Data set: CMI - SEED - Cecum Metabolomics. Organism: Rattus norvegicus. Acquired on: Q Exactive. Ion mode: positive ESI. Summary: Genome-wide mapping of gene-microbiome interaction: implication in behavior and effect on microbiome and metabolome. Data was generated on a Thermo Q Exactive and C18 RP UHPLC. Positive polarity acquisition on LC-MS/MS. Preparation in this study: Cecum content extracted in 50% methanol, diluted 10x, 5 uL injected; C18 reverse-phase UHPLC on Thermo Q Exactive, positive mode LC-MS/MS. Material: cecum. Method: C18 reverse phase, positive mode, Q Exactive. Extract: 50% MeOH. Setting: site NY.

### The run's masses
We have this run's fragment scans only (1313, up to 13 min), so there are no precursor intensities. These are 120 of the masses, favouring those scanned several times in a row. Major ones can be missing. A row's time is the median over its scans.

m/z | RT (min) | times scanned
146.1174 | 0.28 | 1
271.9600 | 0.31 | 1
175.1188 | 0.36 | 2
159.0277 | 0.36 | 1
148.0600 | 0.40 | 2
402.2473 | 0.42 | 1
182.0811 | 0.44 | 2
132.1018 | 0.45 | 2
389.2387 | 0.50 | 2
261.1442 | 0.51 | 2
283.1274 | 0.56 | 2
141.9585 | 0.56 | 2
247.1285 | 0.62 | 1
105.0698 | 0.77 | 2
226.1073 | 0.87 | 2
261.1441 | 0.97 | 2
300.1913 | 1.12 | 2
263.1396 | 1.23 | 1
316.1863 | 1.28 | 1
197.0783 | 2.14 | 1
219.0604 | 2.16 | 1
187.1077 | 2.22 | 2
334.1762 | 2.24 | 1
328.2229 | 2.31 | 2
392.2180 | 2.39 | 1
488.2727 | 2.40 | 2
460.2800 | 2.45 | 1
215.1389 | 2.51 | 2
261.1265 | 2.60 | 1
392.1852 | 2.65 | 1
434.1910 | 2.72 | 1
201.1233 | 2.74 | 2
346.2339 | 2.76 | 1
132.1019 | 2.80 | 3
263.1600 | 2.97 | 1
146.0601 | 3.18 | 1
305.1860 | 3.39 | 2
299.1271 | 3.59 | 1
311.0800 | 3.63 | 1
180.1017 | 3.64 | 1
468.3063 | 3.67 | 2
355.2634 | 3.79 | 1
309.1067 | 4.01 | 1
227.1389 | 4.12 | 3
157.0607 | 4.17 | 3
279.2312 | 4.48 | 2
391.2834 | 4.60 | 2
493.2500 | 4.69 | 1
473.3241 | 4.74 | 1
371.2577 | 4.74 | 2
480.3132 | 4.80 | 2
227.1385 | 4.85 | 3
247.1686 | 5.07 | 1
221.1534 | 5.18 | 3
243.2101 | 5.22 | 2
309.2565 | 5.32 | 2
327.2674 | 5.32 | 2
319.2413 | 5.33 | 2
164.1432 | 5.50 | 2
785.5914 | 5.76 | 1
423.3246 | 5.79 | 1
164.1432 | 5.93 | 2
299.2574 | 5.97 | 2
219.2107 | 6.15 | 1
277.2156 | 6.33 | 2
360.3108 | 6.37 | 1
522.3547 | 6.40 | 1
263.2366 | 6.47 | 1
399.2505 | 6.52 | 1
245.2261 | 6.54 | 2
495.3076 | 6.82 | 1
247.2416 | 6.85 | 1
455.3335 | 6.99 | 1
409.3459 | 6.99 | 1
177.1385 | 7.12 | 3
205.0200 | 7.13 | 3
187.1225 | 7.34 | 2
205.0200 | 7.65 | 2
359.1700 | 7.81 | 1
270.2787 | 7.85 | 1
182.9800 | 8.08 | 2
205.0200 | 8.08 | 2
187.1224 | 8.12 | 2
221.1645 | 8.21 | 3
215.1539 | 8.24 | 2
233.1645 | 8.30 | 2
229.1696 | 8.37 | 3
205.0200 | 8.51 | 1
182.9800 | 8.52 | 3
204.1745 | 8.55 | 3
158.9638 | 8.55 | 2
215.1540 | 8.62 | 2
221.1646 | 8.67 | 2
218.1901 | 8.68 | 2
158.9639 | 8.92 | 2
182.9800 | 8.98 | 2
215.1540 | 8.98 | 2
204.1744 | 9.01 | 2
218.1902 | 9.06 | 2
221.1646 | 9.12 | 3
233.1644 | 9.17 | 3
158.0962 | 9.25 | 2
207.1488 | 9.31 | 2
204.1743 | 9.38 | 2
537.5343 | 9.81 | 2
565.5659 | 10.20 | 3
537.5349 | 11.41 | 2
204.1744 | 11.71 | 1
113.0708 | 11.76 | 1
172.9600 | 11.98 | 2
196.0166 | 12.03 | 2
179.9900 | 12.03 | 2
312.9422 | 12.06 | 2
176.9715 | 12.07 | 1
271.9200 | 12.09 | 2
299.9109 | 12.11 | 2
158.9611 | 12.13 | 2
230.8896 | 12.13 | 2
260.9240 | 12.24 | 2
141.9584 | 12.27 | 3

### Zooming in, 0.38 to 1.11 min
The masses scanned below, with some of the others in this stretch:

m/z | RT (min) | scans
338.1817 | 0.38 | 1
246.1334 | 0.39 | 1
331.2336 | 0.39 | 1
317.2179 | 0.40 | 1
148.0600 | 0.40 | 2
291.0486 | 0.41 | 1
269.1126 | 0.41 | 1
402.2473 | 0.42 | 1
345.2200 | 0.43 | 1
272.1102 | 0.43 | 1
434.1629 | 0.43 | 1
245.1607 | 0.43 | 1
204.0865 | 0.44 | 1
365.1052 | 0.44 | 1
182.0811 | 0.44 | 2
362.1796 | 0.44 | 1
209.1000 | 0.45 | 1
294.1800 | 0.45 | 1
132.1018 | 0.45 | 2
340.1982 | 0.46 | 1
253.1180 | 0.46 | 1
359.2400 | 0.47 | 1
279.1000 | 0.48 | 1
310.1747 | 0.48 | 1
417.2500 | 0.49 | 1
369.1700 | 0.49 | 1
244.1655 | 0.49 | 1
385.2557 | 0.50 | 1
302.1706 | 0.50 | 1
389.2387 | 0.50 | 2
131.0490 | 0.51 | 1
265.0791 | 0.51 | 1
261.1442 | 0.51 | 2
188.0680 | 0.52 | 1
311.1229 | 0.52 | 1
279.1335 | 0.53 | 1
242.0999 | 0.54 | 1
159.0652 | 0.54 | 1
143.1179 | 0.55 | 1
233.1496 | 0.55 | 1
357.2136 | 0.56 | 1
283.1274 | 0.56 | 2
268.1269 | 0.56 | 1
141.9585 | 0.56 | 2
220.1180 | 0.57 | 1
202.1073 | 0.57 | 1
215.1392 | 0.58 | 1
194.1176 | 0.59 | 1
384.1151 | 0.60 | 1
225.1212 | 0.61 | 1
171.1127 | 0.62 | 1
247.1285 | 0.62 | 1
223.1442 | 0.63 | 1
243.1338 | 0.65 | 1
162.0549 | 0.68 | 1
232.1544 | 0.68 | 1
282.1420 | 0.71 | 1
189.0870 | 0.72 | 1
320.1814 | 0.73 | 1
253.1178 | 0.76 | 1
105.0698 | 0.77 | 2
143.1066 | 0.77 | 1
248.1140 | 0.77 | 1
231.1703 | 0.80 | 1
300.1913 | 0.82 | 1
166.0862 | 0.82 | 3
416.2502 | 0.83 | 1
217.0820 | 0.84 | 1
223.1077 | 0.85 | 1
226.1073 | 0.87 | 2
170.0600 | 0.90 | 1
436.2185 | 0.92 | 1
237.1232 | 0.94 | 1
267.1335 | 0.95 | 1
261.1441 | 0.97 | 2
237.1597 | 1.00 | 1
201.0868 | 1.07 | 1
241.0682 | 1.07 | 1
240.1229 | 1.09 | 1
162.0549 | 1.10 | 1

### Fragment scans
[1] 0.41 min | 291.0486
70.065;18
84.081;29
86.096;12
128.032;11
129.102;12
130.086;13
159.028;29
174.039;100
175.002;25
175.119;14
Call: Small ions: 86.096 C5H12N+, 84.081 C5H10N+, 70.065 C4H8N+. Possible markers: 84.081 (lysine or pipecolate immonium), 70.065 (proline immonium). Tentative formulas, best first: C8H12N4O6P+ 0.21. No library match.

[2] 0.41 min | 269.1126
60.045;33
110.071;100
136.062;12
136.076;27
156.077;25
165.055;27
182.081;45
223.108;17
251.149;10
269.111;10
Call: Tentatively Ser-Tyr, NC(CO)C(=O)NC(Cc1ccc(O)cc1)C(=O)O or a related isomer (C12H16N2O5, [M+H]+). Likely class: Carboxylic acids and derivatives.
Peaks: 269.111: C12H17N2O5+ precursor | 223.108: C11H15N2O3+ (CH2O2 lost) | 182.081: C9H12NO3+ (C3H5NO2 lost) | 165.055: C9H9O3+ | 136.076: C8H10NO+ | 60.045: C2H6NO+

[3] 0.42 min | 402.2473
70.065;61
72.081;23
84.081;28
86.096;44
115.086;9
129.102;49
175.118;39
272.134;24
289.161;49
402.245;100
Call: Likely formula C16H31N7O5 ([M+H]+, ion C16H32N7O5+).
Peaks: 402.245: C16H32N7O5+ precursor | 289.161: C10H21N6O4+ | 175.118: C6H15N4O2+ | 129.102: C6H13N2O+ | 115.086: C5H11N2O+ | 86.096: C5H12N+ | 84.081: C5H10N+ | 72.081: C4H10N+ | 70.065: C4H8N+

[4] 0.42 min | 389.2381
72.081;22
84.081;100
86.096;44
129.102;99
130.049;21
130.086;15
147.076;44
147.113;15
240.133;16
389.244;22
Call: Tentatively glutamylleucyllysine, CC(C)CC(NC(=O)C(N)CCC(=O)O)C(=O)NC(CCCCN)C(=O)O or a related isomer (C17H32N4O6, [M+H]+). Likely class: Polypeptides.
Possible structures for C17H32N4O6 [M+H]+ (probability): glutamylleucyllysine, CC(C)CC(NC(=O)C(N)CCC(=O)O)C(=O)NC(CCCCN)C(=O)O (0.21) | leucylglutamyllysine, CC(C)CC(N)C(=O)NC(CCC(=O)O)C(=O)NC(CCCCN)C(=O)O (0.09) | glutamylisoleucyllysine, CCC(C)C(NC(=O)C(N)CCC(=O)O)C(=O)NC(CCCCN)C(=O)O (0.06) | IEK, CCC(C)C(N)C(=O)NC(CCC(=O)O)C(=O)NC(CCCCN)C(=O)O (0.04) | other (0.60)
Peaks: 389.244: C17H33N4O6+ precursor | 240.133: C11H18N3O3+ | 147.113: C6H15N2O2+ | 147.076: C5H11N2O3+ | 130.086: C6H12NO2+ | 130.049: C5H8NO3+ | 129.102: C6H13N2O+ | 86.096: C5H12N+ | 84.081: C5H10N+ | 72.081: C4H10N+

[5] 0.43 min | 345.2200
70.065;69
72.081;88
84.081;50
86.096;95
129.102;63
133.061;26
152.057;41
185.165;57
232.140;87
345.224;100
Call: Small ions: 129.102 C6H13N2O+, 86.096 C5H12N+, 84.081 C5H10N+, 72.081 C4H10N+, 70.065 C4H8N+. Possible markers: 86.096 (leucine or isoleucine immonium), 84.081 (lysine or pipecolate immonium), 70.065 (proline immonium). No confident formula. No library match.

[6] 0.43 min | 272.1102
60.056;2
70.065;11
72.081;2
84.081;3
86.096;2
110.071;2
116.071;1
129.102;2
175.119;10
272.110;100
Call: Tentative composition C10H19NNaO6+. Another ion of the same compound would help confirm this.
Peaks: 272.110: C10H19NNaO6+ precursor | 116.071: C5H10NO2+ | 86.096: C5H12N+ | 84.081: C5H10N+ | 72.081: C4H10N+ | 70.065: C4H8N+

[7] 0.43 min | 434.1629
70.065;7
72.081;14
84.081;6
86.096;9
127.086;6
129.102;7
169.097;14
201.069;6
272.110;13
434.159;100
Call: Precursor loses C6H10O5 to 272.110. Small ions: 129.102 C6H13N2O+, 127.086 C6H11N2O+, 86.096 C5H12N+, 84.081 C5H10N+, 72.081 C4H10N+, 70.065 C4H8N+. Possible markers: 86.096 (leucine or isoleucine immonium), 84.081 (lysine or pipecolate immonium), 70.065 (proline immonium). No confident formula. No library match.

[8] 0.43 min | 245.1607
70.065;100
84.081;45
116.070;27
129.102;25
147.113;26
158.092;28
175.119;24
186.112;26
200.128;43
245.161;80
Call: Likely formula C10H20N4O3 ([M+H]+, ion C10H21N4O3+). Likely class: Carboxylic acids and derivatives.
Possible structures for C10H20N4O3 [M+H]+ (probability): C4:0 N-Acyl Arginine, CCCC(=O)NC(CCCNC(=N)N)C(=O)O (in silico) (0.07) | CC(C)C(=O)NC(CCCNC(=N)N)C(=O)O (in silico) (0.04) | other (0.89)
Peaks: 245.161: C10H21N4O3+ precursor | 186.112: C9H16NO3+ (CH5N3 lost) | 175.119: C6H15N4O2+ (C4H6O lost) | 158.092: C6H12N3O2+ (C4H9NO lost) | 147.113: C6H15N2O2+ (C4H6N2O lost) | 129.102: C6H13N2O+ | 116.070: C5H10NO2+ | 84.081: C5H10N+ | 70.065: C4H8N+

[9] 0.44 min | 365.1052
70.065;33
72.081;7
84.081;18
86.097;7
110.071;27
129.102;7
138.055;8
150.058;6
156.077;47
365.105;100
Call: Small ions: 138.055 C7H8NO2+, 129.102 C6H13N2O+, 110.071 C5H8N3+, 86.097 C5H12N+, 84.081 C5H10N+, 72.081 C4H10N+, 70.065 C4H8N+. Possible markers: 110.071 (histidine immonium), 84.081 (lysine or pipecolate immonium), 70.065 (proline immonium). No confident formula. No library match.

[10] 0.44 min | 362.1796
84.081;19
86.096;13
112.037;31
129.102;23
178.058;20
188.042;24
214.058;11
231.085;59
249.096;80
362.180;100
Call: Likely formula C15H25N5O4 ([M+Na]+, ion C15H25N5NaO4+). Likely class: Polypeptides.
Possible structures for C15H25N5O4 [M+Na]+ (probability): CCC(C)C(NC(=O)C(Cc1cnc[nH]1)NC(=O)C(C)N)C(=O)O (0.06) | CC(C)CC(NC(=O)C(Cc1cnc[nH]1)NC(=O)C(C)N)C(=O)O (0.04) | other (0.90)
Peaks: 362.180: C15H25N5NaO4+ precursor | 249.096: C9H14N4NaO3+ | 231.085: C9H12N4NaO2+ | 214.058: C9H9N3NaO2+ | 188.042: C7H7N3NaO2+ | 178.058: C6H9N3NaO2+ | 129.102: C6H13N2O+ | 112.037: C3H7NNaO2+ | 86.096: C5H12N+ | 84.081: C5H10N+

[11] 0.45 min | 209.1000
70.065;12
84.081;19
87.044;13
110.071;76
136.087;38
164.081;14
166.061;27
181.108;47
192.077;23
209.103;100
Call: Likely formula C9H12N4O2 ([M+H]+, ion C9H13N4O2+).
Peaks: 209.103: C9H13N4O2+ precursor | 192.077: C9H10N3O2+ (NH3 lost) | 181.108: C8H13N4O+ (CO lost) | 166.061: C7H8N3O2+ (C2H5N lost) | 164.081: C8H10N3O+ (CH3NO lost) | 136.087: C7H10N3+ (C2H3NO2 lost) | 110.071: C5H8N3+ (C4H5NO2 lost) | 87.044: C4H7O2+ | 84.081: C5H10N+ | 70.065: C4H8N+

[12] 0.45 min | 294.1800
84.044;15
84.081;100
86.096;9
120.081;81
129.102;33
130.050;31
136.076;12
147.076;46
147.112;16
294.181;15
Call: Composition C15H24N3O3+; not identified further. Likely class: Carboxylic acids and derivatives.
Peaks: 294.181: C15H24N3O3+ precursor | 147.112: C6H15N2O2+ | 147.076: C5H11N2O3+ | 136.076: C8H10NO+ | 130.050: C5H8NO3+ | 129.102: C6H13N2O+ | 120.081: C8H10N+ | 86.096: C5H12N+ | 84.081: C5H10N+ | 84.044: C4H6NO+

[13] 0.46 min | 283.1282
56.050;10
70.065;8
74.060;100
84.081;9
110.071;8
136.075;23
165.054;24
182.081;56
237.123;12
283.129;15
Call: Likely Thr-Tyr, CC(O)C(N)C(=O)NC(Cc1ccc(O)cc1)C(=O)O or a close isomer (C13H18N2O5, [M+H]+). Likely class: Carboxylic acids and derivatives.
Peaks: 283.129: C13H19N2O5+ precursor | 237.123: C12H17N2O3+ (CH2O2 lost) | 182.081: C9H12NO3+ | 165.054: C9H9O3+ | 136.075: C8H10NO+ | 84.081: C5H10N+ | 74.060: C3H8NO+ | 70.065: C4H8N+ | 56.050: C3H6N+

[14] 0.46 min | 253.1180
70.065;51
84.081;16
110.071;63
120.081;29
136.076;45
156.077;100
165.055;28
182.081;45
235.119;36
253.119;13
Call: Composition C12H17N2O4+; not identified further. Likely class: Carboxylic acids and derivatives.
Peaks: 253.119: C12H17N2O4+ precursor | 182.081: C9H12NO3+ (C3H5NO lost) | 165.055: C9H9O3+ (C3H8N2O lost) | 136.076: C8H10NO+ | 120.081: C8H10N+ | 84.081: C5H10N+ | 70.065: C4H8N+

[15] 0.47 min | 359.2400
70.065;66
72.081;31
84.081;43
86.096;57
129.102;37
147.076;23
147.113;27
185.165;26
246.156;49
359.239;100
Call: Likely formula C15H30N6O4 ([M+H]+, ion C15H31N6O4+). Likely class: Polypeptides.
Peaks: 359.239: C15H31N6O4+ precursor | 246.156: C9H20N5O3+ | 185.165: C10H21N2O+ | 147.113: C6H15N2O2+ | 147.076: C5H11N2O3+ | 129.102: C6H13N2O+ | 86.096: C5H12N+ | 84.081: C5H10N+ | 72.081: C4H10N+ | 70.065: C4H8N+

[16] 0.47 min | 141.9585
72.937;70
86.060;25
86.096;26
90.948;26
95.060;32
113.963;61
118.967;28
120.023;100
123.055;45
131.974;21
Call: Reads as iron adduct ion (FeC3H4NO2+). This scan alone may not settle the call.

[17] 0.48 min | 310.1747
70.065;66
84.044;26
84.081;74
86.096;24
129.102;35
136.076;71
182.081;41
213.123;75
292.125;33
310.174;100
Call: Tentatively Pro-Pro-Pro, O=C(O)C1CCCN1C(=O)C1CCCN1C(=O)C1CCCN1 or a related isomer (C15H23N3O4, [M+H]+). This scan alone may not settle the call.
Peaks: 310.174: C15H24N3O4+ precursor | 213.123: C10H17N2O3+ (C5H7NO lost) | 182.081: C9H12NO3+ | 136.076: C8H10NO+ | 129.102: C6H13N2O+ | 86.096: C5H12N+ | 84.081: C5H10N+ | 84.044: C4H6NO+ | 70.065: C4H8N+

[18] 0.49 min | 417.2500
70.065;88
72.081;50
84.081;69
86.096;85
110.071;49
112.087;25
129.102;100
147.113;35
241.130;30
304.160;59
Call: Small ions: 147.113 C6H15N2O2+, 129.102 C6H13N2O+, 110.071 C5H8N3+, 86.096 C5H12N+, 84.081 C5H10N+, 72.081 C4H10N+, 70.065 C4H8N+. Possible markers: 110.071 (histidine immonium), 86.096 (leucine or isoleucine immonium), 84.081 (lysine or pipecolate immonium). Tentative formulas, best first: C22H33N4O4+ 0.17. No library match.

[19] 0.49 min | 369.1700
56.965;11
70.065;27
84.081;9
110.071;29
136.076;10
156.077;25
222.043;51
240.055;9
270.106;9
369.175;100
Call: Small ions: 156.077 C6H10N3O2+, 136.076 C8H10NO+, 110.071 C5H8N3+, 84.081 C5H10N+, 70.065 C4H8N+. Possible markers: 136.076 (tyrosine immonium), 110.071 (histidine immonium), 84.081 (lysine or pipecolate immonium). No confident formula. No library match.

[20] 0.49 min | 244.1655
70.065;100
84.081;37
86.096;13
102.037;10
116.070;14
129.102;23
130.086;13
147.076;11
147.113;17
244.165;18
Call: Likely formula C11H21N3O3 ([M+H]+, ion C11H22N3O3+). Likely class: Carboxylic acids and derivatives.
Possible structures for C11H21N3O3 [M+H]+ (probability): Lysylproline, NCCCCC(N)C(=O)N1CCCC1C(=O)O (0.16) | prolyllysine, NCCCCC(NC(=O)C1CCCN1)C(=O)O (0.14) | other (0.70)
Peaks: 244.165: C11H22N3O3+ precursor | 147.113: C6H15N2O2+ (C5H7NO lost) | 147.076: C5H11N2O3+ (C6H11N lost) | 130.086: C6H12NO2+ | 129.102: C6H13N2O+ | 116.070: C5H10NO2+ | 86.096: C5H12N+ | 84.081: C5H10N+ | 70.065: C4H8N+

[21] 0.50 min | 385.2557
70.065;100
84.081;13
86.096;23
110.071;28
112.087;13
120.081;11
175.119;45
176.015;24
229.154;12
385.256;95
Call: Likely formula C17H32N6O4 ([M+H]+, ion C17H33N6O4+).
Possible structures for C17H32N6O4 [M+H]+ (probability): Arg-Pro-Ile, CCC(C)C(NC(=O)C1CCCN1C(=O)C(N)CCCN=C(N)N)C(=O)O (0.09) | Arg-Pro-Leu, CC(C)CC(NC(=O)C1CCCN1C(=O)C(N)CCCN=C(N)N)C(=O)O (0.05) | other (0.86)
Peaks: 385.256: C17H33N6O4+ precursor | 229.154: C11H21N2O3+ | 175.119: C6H15N4O2+ | 120.081: C8H10N+ | 112.087: C5H10N3+ | 110.071: C5H8N3+ | 86.096: C5H12N+ | 84.081: C5H10N+ | 70.065: C4H8N+

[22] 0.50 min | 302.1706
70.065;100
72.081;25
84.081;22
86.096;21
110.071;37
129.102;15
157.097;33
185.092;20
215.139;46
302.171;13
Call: Likely formula C13H23N3O5 ([M+H]+, ion C13H24N3O5+). Likely class: Carboxylic acids and derivatives.
Peaks: 302.171: C13H24N3O5+ precursor | 215.139: C10H19N2O3+ (C3H5NO2 lost) | 185.092: C8H13N2O3+ | 157.097: C7H13N2O2+ | 129.102: C6H13N2O+ | 110.071: C5H8N3+ | 86.096: C5H12N+ | 84.081: C5H10N+ | 72.081: C4H10N+ | 70.065: C4H8N+

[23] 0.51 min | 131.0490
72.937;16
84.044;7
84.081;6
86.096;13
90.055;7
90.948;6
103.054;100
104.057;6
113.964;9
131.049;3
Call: Precursor loses CO to 103.054. Small ions: 103.054 C8H7+, 84.081 C5H10N+. No confident formula. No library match.

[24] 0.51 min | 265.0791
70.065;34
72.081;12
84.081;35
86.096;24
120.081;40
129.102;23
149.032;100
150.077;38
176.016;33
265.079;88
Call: [M+Na]+ of C10H14N2O5; best candidate, uncertain: Thymidine, Cc1cn(C2CC(O)C(CO)O2)c(=O)[nH]c1=O. Likely class: Pyrimidine nucleosides.
Possible structures for C10H14N2O5 [M+Na]+ (probability): Thymidine, Cc1cn(C2CC(O)C(CO)O2)c(=O)[nH]c1=O (0.62) | Cc1cn(C2OCC(O)C2CO)c(=O)nc1O (0.03) | other (0.35)
Peaks: 265.079: C10H14N2NaO5+ precursor | 149.032: C5H6N2NaO2+ | 129.102: C6H13N2O+ | 120.081: C8H10N+ | 86.096: C5H12N+ | 84.081: C5H10N+ | 72.081: C4H10N+ | 70.065: C4H8N+

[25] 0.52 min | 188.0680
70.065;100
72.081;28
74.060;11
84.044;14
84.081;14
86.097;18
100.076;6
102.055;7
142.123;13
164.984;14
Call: Tentative composition C9H11NNaO2+. May be an in-source fragment.
Peaks: 102.055: C4H8NO2+ (C5H3Na lost) | 100.076: C5H10NO+ (C4HNaO lost) | 84.081: C5H10N+ | 84.044: C4H6NO+ | 74.060: C3H8NO+ | 70.065: C4H8N+

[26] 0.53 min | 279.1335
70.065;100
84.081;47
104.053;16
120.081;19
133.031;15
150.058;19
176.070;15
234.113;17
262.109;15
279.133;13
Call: Likely formula C14H18N2O4 ([M+H]+, ion C14H19N2O4+). Likely class: Carboxylic acids and derivatives.
Possible structures for C14H18N2O4 [M+H]+ (probability): prolyltyrosine, O=C(O)C(Cc1ccc(O)cc1)NC(=O)C1CCCN1 (0.57) | other (0.43)
Peaks: 279.133: C14H19N2O4+ precursor | 176.070: C10H10NO2+ | 120.081: C8H10N+ | 84.081: C5H10N+ | 70.065: C4H8N+

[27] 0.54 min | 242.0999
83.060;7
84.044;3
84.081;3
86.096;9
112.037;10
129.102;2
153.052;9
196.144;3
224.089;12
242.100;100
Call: [M+Na]+ of C9H17NO5, probably pantothenic acid, CC(C)(CO)C(O)C(=O)NCCC(=O)O. Likely class: Organooxygen compounds.
Possible structures for C9H17NO5 [M+Na]+ (probability): pantothenic acid, CC(C)(CO)C(O)C(=O)NCCC(=O)O (0.88) | other (0.12)
Peaks: 242.100: C9H17NNaO5+ precursor | 224.089: C9H15NNaO4+ (H2O lost) | 153.052: C6H10NaO3+ (C3H7NO2 lost) | 112.037: C3H7NNaO2+ | 86.096: C5H12N+ | 84.081: C5H10N+ | 84.044: C4H6NO+

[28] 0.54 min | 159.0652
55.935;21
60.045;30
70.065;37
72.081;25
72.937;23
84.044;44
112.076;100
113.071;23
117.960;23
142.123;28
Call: Small ions: 113.071 C5H9N2O+, 84.044 C4H6NO+. Possible markers: 84.044 (glutamate or glutamine fragment). No confident formula. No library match.

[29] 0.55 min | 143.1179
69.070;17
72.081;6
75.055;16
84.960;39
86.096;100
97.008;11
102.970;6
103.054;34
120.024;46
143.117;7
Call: Likely formula C7H14N2O ([M+H]+, ion C7H15N2O+).
Peaks: 143.117: C7H15N2O+ precursor | 86.096: C5H12N+ (C2H3NO lost) | 75.055: C2H7N2O+ (C5H8 lost) | 72.081: C4H10N+ (C3H5NO lost) | 69.070: C5H9+ (C2H6N2O lost)

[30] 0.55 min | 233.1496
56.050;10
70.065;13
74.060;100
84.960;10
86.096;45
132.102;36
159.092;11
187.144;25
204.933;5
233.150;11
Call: Likely formula C10H20N2O4 ([M+H]+, ion C10H21N2O4+). Likely class: Carboxylic acids and derivatives.
Peaks: 233.150: C10H21N2O4+ precursor | 187.144: C9H19N2O2+ (CH2O2 lost) | 132.102: C6H14NO2+ | 86.096: C5H12N+ | 74.060: C3H8NO+ | 70.065: C4H8N+ | 56.050: C3H6N+

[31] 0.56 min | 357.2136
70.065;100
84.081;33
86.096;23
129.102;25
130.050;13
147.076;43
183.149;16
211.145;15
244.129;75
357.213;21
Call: Likely formula C16H28N4O5 ([M+H]+, ion C16H29N4O5+).
Possible structures for C16H28N4O5 [M+H]+ (probability): Leu-Pro-Gln, CC(C)CC(N)C(=O)N1CCCC1C(=O)NC(CCC(N)=O)C(=O)O (0.24) | Ile-Pro-Gln, CCC(C)C(N)C(=O)N1CCCC1C(=O)NC(CCC(N)=O)C(=O)O (0.15) | other (0.61)
Peaks: 357.213: C16H29N4O5+ precursor | 244.129: C10H18N3O4+ | 211.145: C11H19N2O2+ | 183.149: C10H19N2O+ | 147.076: C5H11N2O3+ | 130.050: C5H8NO3+ | 129.102: C6H13N2O+ | 86.096: C5H12N+ | 84.081: C5H10N+ | 70.065: C4H8N+

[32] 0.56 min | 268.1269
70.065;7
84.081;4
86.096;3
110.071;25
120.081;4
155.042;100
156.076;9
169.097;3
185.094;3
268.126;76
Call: Likely formula C10H19N3O4 ([M+Na]+, ion C10H19N3NaO4+). Likely class: Carboxylic acids and derivatives.
Peaks: 268.126: C10H19N3NaO4+ precursor | 156.076: C6H10N3O2+ | 155.042: C4H8N2NaO3+ | 120.081: C8H10N+ | 110.071: C5H8N3+ | 70.065: C4H8N+

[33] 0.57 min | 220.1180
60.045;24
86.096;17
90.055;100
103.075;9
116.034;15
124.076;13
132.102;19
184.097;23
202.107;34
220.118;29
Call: Elutes with scan 27, and the two masses fit one molecule, C9H17NO5, as [M+Na]+ there and [M+H]+ here. [M+H]+, C9H17NO5, CC(C)(CO)C(O)C(=O)NCCC(=O)O, pantothenic acid [level 2]. Compound class: Organic oxygen compounds > Organooxygen compounds.
Peaks: 220.118: C9H18NO5+ precursor | 202.107: C9H16NO4+ (H2O lost) | 184.097: C9H14NO3+ (2 H2O lost) | 124.076: C7H10NO+ | 116.034: C4H6NO3+ | 103.075: C5H11O2+ | 90.055: C3H8NO2+ | 86.096: C5H12N+

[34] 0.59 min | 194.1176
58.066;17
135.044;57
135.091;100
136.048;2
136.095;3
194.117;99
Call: Tentative composition C11H16NO2+.

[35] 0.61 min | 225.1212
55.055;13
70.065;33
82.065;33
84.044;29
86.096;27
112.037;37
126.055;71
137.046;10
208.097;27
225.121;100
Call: Likely formula C9H18N2O3 ([M+Na]+, ion C9H18N2NaO3+). Another ion of the same compound would help confirm this.
Peaks: 225.121: C9H18N2NaO3+ precursor | 126.055: C6H8NO2+ | 112.037: C3H7NNaO2+ | 86.096: C5H12N+ | 84.044: C4H6NO+ | 82.065: C5H8N+ | 70.065: C4H8N+ | 55.055: C4H7+

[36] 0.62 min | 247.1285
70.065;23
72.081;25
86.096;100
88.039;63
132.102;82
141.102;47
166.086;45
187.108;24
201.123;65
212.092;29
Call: C10H18N2O5, seen as [M+H]+. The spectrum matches aspartylleucine, CC(C)CC(NC(=O)C(N)CC(=O)O)C(=O)O (MSI level 2). A positional isomer or stereoisomer could give the same spectrum. Class: Carboxylic acids and derivatives.
Peaks: 212.092: C10H14NO4+ (H2O + NH3 lost) | 201.123: C9H17N2O3+ (CH2O2 lost) | 187.108: C8H15N2O3+ (C2H4O2 lost) | 166.086: C9H12NO2+ | 141.102: C7H13N2O+ | 132.102: C6H14NO2+ | 88.039: C3H6NO2+ | 86.096: C5H12N+ | 72.081: C4H10N+ | 70.065: C4H8N+

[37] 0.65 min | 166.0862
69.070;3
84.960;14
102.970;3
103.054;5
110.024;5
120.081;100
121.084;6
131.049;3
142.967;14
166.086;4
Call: Composition C9H12NO2+; not identified further. Likely class: Carboxylic acids and derivatives.
Peaks: 166.086: C9H12NO2+ precursor | 120.081: C8H10N+ (CH2O2 lost) | 110.024: C5H4NO2+ (C4H8 lost) | 103.054: C8H7+ (CH5NO2 lost)

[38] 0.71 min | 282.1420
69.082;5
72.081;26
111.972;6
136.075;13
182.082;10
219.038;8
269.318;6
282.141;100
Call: Composition C11H21N3NaO4+; not identified further. Another ion of the same compound would help confirm this.
Peaks: 282.141: C11H21N3NaO4+ precursor | 136.075: C8H10NO+ | 72.081: C4H10N+

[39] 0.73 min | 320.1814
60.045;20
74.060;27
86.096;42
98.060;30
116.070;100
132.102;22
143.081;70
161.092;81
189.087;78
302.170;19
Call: Likely formula C13H25N3O6 ([M+H]+, ion C13H26N3O6+). Likely class: Carboxylic acids and derivatives.
Possible structures for C13H25N3O6 [M+H]+ (probability): Ser-Thr-Ile, CCC(C)C(NC(=O)C(NC(=O)C(N)CO)C(C)O)C(=O)O (0.11) | Ser-Thr-Leu, CC(C)CC(NC(=O)C(NC(=O)C(N)CO)C(C)O)C(=O)O (0.10) | other (0.79)
Peaks: 302.170: C13H24N3O5+ (H2O lost) | 189.087: C7H13N2O4+ | 161.092: C6H13N2O3+ | 143.081: C6H11N2O2+ | 132.102: C6H14NO2+ | 116.070: C5H10NO2+ | 98.060: C5H8NO+ | 86.096: C5H12N+ | 74.060: C3H8NO+ | 60.045: C2H6NO+

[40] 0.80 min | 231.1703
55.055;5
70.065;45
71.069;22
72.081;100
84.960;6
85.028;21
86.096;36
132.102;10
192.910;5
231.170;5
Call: Likely formula C11H22N2O3 ([M+H]+, ion C11H23N2O3+). Likely class: Carboxylic acids and derivatives.
Peaks: 231.170: C11H23N2O3+ precursor | 132.102: C6H14NO2+ (C5H9NO lost) | 86.096: C5H12N+ | 85.028: C4H5O2+ | 72.081: C4H10N+ | 70.065: C4H8N+ | 55.055: C4H7+

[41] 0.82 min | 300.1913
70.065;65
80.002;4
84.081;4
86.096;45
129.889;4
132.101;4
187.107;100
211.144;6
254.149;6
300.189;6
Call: Likely formula C14H25N3O4 ([M+H]+, ion C14H26N3O4+).
Possible structures for C14H25N3O4 [M+H]+ (probability): Ile-Pro-Ala, CCC(C)C(N)C(=O)N1CCCC1C(=O)NC(C)C(=O)O (0.16) | Leu-Pro-Ala, CC(C)CC(N)C(=O)N1CCCC1C(=O)NC(C)C(=O)O (0.11) | other (0.73)
Peaks: 300.189: C14H26N3O4+ precursor | 254.149: C12H20N3O3+ (C2H6O lost) | 211.144: C11H19N2O2+ (C3H7NO2 lost) | 187.107: C8H15N2O3+ | 132.101: C6H14NO2+ | 86.096: C5H12N+ | 84.081: C5H10N+ | 70.065: C4H8N+

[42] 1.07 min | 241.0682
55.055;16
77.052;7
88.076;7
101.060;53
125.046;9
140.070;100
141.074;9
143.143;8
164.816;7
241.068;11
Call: Small ions: 101.060 C5H9O2+, 88.076 C4H10NO+, 55.055 C4H7+. No confident formula. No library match.

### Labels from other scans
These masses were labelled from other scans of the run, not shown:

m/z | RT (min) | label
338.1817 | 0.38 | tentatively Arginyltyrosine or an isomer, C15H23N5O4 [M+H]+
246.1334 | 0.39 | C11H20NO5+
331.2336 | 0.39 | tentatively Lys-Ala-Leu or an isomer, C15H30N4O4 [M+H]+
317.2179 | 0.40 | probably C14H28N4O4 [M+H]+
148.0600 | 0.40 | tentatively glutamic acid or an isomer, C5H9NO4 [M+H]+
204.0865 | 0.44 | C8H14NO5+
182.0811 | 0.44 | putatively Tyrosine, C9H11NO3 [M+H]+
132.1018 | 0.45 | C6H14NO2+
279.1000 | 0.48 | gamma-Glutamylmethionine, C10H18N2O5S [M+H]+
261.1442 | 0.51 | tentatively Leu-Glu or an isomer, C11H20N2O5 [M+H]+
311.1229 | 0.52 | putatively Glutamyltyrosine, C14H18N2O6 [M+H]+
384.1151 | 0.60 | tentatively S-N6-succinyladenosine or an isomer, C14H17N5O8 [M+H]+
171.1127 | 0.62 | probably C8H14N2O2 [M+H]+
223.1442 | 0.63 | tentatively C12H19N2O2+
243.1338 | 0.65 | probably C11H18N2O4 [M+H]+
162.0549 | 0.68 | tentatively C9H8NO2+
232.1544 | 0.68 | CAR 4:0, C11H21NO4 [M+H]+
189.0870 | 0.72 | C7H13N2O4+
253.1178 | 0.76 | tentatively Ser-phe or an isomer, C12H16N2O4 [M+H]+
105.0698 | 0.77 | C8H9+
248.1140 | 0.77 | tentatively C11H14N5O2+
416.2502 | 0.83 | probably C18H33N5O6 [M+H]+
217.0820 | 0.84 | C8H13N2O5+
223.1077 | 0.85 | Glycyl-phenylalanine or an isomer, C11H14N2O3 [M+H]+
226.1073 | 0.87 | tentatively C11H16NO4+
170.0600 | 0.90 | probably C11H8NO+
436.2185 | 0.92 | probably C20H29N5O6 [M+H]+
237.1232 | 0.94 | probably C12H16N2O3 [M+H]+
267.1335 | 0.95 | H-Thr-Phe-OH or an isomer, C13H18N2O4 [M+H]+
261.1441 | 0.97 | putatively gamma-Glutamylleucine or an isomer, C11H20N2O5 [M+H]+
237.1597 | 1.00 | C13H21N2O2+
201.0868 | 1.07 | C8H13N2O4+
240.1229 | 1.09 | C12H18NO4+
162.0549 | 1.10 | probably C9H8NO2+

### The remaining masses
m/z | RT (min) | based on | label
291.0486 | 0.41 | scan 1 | no label
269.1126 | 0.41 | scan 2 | tentatively Ser-Tyr or an isomer, C12H16N2O5 [M+H]+
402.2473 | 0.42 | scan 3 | probably C16H31N7O5 [M+H]+
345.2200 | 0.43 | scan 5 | no label
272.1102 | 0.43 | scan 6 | tentatively C10H19NNaO6+
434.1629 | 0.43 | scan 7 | no label
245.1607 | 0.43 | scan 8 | probably C10H20N4O3 [M+H]+
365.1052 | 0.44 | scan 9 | no label
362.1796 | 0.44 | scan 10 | probably C15H25N5O4 [M+Na]+
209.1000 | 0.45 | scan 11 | probably C9H12N4O2 [M+H]+
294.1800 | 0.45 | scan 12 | C15H24N3O3+
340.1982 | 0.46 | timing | probably [M+H]+ of the molecule that gives 362.1796 (C15H25N5O4)
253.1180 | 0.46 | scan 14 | C12H17N2O4+
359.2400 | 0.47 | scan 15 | probably C15H30N6O4 [M+H]+
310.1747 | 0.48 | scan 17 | tentatively Pro-Pro-Pro or an isomer, C15H23N3O4 [M+H]+
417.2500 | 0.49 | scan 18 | no label
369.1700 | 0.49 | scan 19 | no label
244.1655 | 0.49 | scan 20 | probably C11H21N3O3 [M+H]+
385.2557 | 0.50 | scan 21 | probably C17H32N6O4 [M+H]+
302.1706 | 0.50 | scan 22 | probably C13H23N3O5 [M+H]+
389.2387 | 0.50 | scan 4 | tentatively glutamylleucyllysine or an isomer, C17H32N4O6 [M+H]+
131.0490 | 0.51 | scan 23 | no label
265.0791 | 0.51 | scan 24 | tentatively Thymidine, C10H14N2O5 [M+Na]+
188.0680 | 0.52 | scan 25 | tentatively C9H11NNaO2+
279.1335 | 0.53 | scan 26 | probably C14H18N2O4 [M+H]+
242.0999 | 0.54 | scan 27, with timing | probably [M+Na]+ of the molecule that gives 220.1180 (putatively pantothenic acid)
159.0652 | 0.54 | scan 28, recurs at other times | no label (perhaps background, or a peak's tail)
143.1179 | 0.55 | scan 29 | probably C7H14N2O [M+H]+
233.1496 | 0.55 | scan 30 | probably C10H20N2O4 [M+H]+
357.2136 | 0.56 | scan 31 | probably C16H28N4O5 [M+H]+
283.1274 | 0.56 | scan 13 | likely Thr-Tyr or an isomer, C13H18N2O5 [M+H]+
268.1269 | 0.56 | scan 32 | probably C10H19N3O4 [M+Na]+
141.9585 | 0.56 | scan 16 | probably an iron adduct ion
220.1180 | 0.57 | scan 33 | putatively pantothenic acid, C9H17NO5 [M+H]+
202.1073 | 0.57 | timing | probably [M+H-H2O]+ of the molecule that gives 220.1180 (putatively pantothenic acid)
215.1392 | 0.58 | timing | probably [M+H-H2O]+ of the molecule that gives 233.1496 (C10H20N2O4)
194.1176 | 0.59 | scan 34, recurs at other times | tentatively C11H16NO2+ (perhaps background, or a peak's tail)
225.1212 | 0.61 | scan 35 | probably C9H18N2O3 [M+Na]+
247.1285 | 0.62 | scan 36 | putatively aspartylleucine or an isomer, C10H18N2O5 [M+H]+
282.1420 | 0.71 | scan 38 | probably C11H21N3NaO4+
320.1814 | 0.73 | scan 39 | probably C13H25N3O6 [M+H]+
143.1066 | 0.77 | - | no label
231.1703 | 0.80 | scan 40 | probably C11H22N2O3 [M+H]+
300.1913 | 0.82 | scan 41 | probably C14H25N3O4 [M+H]+
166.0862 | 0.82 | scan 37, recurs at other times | C9H12NO2+ (perhaps background, or a peak's tail)
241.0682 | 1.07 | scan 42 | no label

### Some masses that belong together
- At 0.44 min, 2 masses probably come from one molecule, C15H25N5O4: 362.1796 [M+Na]+ and 340.1982 [M+H]+.
- At 0.55 min, 2 masses probably come from one molecule, C10H20N2O4: 233.1496 [M+H]+ and 215.1392 [M+H-H2O]+.
- At 0.57 min, 3 masses probably come from one molecule, putatively pantothenic acid (C9H17NO5): 220.1180 [M+H]+, 242.0999 [M+Na]+ and 202.1073 [M+H-H2O]+.